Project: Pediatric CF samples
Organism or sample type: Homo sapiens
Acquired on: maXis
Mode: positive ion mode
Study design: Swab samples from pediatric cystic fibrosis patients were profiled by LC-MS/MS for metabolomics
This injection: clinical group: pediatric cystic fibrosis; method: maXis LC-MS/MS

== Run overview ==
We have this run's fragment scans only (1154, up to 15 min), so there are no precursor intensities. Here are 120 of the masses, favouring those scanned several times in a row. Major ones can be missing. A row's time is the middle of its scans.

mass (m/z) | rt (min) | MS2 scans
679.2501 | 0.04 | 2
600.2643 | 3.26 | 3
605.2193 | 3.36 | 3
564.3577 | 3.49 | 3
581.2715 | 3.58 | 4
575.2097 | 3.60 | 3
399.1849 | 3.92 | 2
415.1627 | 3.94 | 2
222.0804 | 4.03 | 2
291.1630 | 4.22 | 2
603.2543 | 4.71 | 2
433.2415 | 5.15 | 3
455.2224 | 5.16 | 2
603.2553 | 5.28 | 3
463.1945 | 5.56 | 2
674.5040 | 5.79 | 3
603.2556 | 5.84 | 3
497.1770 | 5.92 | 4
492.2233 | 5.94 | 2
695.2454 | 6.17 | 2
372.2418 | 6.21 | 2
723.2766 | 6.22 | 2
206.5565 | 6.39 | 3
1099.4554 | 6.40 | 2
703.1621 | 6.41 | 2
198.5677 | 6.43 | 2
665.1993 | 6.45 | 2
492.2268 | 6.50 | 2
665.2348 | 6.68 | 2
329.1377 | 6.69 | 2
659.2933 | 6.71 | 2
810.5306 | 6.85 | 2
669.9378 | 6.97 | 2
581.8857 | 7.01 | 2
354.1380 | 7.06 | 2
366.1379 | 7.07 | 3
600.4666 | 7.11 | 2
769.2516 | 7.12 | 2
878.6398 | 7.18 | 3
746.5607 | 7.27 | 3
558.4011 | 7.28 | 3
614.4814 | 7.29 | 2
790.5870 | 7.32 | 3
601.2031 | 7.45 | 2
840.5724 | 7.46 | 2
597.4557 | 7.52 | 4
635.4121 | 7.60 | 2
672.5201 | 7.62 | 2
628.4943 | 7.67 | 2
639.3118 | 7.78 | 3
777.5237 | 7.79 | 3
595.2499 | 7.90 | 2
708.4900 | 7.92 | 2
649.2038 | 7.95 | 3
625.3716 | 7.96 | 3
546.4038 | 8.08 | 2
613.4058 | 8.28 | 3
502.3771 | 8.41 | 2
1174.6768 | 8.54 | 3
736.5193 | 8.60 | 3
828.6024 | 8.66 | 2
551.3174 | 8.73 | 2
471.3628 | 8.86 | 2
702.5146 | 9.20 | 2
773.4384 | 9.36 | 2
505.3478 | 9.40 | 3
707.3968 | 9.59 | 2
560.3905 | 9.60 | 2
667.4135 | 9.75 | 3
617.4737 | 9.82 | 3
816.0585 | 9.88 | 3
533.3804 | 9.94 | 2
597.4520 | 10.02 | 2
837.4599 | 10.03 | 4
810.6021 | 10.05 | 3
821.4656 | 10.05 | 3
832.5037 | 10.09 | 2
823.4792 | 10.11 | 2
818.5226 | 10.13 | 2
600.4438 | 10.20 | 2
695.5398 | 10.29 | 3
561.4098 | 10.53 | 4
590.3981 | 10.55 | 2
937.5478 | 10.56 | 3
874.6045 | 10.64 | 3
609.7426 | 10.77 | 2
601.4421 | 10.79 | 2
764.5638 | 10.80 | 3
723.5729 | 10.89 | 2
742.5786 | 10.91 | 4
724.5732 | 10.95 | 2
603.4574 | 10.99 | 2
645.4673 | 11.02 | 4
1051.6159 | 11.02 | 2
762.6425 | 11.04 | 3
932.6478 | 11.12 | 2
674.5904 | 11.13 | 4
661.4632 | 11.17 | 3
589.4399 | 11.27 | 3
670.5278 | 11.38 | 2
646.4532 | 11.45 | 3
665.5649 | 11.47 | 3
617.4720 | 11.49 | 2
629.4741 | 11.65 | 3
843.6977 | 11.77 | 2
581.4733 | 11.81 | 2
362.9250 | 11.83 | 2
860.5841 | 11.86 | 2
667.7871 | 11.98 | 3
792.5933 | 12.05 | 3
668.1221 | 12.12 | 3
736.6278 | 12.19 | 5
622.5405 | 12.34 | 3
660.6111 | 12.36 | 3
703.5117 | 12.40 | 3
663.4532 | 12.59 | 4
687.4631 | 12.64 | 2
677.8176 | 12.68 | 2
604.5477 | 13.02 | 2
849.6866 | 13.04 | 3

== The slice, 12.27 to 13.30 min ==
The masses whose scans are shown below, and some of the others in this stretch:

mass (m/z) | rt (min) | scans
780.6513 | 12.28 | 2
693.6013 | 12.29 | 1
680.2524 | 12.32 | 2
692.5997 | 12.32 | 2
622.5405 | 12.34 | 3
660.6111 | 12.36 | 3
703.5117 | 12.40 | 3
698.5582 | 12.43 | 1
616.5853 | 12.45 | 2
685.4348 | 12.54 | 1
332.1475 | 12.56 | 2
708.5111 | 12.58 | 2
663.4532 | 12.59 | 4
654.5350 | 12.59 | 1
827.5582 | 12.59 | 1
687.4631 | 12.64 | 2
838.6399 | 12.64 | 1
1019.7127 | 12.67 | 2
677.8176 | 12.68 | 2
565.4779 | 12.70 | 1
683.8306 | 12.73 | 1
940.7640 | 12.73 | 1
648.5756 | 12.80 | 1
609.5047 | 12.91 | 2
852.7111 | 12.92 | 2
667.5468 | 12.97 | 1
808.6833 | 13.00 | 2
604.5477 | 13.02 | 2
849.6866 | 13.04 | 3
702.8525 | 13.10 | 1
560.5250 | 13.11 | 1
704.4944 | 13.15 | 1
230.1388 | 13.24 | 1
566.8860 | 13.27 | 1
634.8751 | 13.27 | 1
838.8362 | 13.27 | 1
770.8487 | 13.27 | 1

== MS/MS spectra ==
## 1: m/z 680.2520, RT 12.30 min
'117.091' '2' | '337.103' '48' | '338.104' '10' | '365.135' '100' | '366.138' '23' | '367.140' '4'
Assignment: Tentative formulas, best first: C30H43NNaO15+ 0.26.

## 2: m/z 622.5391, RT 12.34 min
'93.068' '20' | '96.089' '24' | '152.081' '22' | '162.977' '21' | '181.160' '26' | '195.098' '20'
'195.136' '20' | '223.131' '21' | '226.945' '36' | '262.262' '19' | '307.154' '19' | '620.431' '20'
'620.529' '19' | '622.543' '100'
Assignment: Tentative composition C36H73NNaO5+. Another ion of the same compound would help confirm this.

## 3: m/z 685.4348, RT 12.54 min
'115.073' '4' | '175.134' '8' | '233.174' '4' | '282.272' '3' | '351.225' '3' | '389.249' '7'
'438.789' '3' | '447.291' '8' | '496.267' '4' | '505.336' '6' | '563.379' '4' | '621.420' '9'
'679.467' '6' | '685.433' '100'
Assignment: The ion is C42H63NaO4P+. Another ion of the same compound would help confirm this.

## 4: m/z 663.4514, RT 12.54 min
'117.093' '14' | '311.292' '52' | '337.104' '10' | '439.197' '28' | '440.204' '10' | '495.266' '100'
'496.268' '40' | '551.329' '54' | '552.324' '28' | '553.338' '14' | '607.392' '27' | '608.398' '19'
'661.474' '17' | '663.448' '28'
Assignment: [M+H]+ of C42H63O4P; best candidate, uncertain: Tris(2,4-di-tert-butylphenyl)phosphate, CC(C)(C)c1ccc(OP(=O)(Oc2ccc(C(C)(C)C)cc2C(C)(C)C)Oc2ccc(C(C)(C)C)cc2C(C)(C)C)c(C(C)(C)C)c1.

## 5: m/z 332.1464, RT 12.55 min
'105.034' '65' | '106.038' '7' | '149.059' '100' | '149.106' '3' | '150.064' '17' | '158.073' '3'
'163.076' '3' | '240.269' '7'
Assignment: [M+NH4]+ of C18H18O5; best candidate, uncertain: Diethylene glycol dibenzoate, O=C(OCCOCCOC(=O)c1ccccc1)c1ccccc1. A better scan would help confirm this. Estimated probability 0.64.
Fragment ions: 149.059 C9H9O2+
Chance of each structure for C18H18O5 [M+NH4]+: 64% Diethylene glycol dibenzoate, O=C(OCCOCCOC(=O)c1ccccc1)c1ccccc1; 36% not listed

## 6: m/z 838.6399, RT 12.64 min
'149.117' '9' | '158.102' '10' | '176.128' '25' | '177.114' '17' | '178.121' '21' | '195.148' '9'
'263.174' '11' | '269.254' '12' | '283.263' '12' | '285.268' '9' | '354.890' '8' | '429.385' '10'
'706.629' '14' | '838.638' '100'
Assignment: Tentative composition C46H89NNaO10+. Another ion of the same compound would help confirm this.

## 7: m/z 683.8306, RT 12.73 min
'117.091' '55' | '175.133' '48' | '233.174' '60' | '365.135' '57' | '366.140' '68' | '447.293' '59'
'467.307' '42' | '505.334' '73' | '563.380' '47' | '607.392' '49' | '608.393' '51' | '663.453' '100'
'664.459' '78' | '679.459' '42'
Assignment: Low-mass fragments fit 117.091 C6H13O2+.

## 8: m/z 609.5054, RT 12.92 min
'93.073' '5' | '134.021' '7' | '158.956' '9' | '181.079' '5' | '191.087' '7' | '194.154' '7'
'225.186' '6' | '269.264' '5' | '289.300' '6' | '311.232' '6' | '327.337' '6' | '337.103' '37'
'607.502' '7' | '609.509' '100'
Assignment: Tentative composition C37H69O6+. A better scan would help confirm this.

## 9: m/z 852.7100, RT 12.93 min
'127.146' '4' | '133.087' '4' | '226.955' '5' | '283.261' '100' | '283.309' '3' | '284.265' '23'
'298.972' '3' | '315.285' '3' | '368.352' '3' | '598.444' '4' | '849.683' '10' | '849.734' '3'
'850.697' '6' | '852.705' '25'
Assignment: Tentative composition C54H94NO6+.
Fragment ions: 283.261 C18H35O2+; 852.705 precursor

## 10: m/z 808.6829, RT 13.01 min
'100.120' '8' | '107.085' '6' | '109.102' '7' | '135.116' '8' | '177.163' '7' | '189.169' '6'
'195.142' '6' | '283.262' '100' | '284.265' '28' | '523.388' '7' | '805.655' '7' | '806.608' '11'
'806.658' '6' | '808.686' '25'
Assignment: Low-mass fragments fit 109.102 C8H13+, 107.085 C8H11+.

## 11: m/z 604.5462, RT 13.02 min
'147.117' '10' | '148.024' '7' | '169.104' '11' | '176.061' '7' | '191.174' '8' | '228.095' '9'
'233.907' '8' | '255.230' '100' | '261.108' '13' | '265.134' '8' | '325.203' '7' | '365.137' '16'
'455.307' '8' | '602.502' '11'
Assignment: Tentative formulas, best first: C35H74NO6+ 0.10. Low-mass fragments fit 147.117 C11H15+.

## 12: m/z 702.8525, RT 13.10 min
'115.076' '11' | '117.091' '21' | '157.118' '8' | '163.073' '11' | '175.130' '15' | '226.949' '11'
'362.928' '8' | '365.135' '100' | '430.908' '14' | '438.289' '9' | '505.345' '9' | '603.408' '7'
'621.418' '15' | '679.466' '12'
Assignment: Likely salt cluster ion: C7H14O21P2Na9+. A better scan would help confirm this. Estimated probability 0.64.

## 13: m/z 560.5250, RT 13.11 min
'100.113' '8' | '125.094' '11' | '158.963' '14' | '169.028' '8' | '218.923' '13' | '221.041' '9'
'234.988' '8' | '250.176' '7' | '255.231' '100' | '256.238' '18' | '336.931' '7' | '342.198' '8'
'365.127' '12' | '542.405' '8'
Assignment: Likely formula C33H66O5 ([M+NH4]+, ion C33H70NO5+). A better scan would help confirm this. Estimated probability 0.73.
Fragment ions: 255.231 C16H31O2+

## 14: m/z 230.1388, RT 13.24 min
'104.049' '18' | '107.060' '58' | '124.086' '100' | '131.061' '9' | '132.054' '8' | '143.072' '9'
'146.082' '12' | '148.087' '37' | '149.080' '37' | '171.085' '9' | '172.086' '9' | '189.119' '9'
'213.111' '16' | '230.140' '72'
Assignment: The ion is C12H16N5+. Estimated probability 0.98. Likely class: Diazines. A better scan would help confirm this.
Fragment ions: 104.049 C7H6N+; 107.060 C6H7N2+; 124.086 C6H10N3+; 148.087 C8H10N3+; 172.086 C10H10N3+; 230.140 precursor

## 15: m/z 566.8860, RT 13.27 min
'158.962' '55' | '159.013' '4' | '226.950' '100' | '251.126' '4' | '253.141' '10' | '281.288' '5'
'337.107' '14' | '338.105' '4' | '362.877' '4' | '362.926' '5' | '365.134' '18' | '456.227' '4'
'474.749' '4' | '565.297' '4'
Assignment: Reads as salt cluster ion. Estimated probability 0.86.

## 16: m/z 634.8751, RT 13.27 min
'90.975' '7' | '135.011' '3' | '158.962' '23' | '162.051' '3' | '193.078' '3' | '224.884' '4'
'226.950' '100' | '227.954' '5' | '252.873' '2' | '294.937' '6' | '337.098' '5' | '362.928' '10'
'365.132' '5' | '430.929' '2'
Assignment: Reads as salt cluster ion. Estimated probability 0.80.

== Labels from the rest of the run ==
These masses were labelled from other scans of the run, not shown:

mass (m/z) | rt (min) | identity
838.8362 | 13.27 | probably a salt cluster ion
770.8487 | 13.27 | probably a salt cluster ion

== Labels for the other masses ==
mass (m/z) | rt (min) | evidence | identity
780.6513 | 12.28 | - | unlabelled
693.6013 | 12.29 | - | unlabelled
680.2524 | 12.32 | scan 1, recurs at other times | unlabelled (perhaps background, or a peak's tail)
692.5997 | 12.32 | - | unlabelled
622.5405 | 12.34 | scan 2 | tentatively C36H73NNaO5+
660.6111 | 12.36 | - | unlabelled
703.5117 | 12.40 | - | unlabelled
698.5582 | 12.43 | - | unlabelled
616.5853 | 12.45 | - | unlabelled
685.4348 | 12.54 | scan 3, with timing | probably [M+Na]+ of the molecule that gives 663.4532 (tentatively Tris(2,4-di-tert-butylphenyl)phosphate), usually a lab contaminant
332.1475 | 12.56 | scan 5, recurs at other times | tentatively Diethylene glycol dibenzoate, C18H18O5 [M+NH4]+, usually a lab contaminant (perhaps background, or a peak's tail)
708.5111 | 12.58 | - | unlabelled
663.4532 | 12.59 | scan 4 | tentatively Tris(2,4-di-tert-butylphenyl)phosphate, C42H63O4P [M+H]+, usually a lab contaminant
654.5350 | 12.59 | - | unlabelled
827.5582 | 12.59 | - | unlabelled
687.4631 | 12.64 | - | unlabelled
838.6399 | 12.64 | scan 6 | tentatively C46H89NNaO10+
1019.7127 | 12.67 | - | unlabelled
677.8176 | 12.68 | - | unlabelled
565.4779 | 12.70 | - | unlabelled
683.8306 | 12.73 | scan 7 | unlabelled
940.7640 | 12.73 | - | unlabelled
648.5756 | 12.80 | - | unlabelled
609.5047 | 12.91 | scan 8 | tentatively C37H69O6+
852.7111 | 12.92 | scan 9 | tentatively C54H94NO6+
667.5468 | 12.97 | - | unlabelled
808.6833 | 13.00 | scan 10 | unlabelled
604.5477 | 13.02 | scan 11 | unlabelled
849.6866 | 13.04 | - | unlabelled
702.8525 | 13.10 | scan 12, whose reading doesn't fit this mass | unlabelled
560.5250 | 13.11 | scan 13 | probably C33H66O5 [M+NH4]+
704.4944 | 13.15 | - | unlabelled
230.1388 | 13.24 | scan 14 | probably C12H16N5+
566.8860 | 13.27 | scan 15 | probably a salt cluster ion
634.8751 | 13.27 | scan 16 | probably a salt cluster ion

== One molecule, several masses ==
- At 12.59 min, 2 masses probably come from one molecule, tentatively Tris(2,4-di-tert-butylphenyl)phosphate (C42H63O4P), usually a lab contaminant: 663.4532 [M+H]+ and 685.4348 [M+Na]+.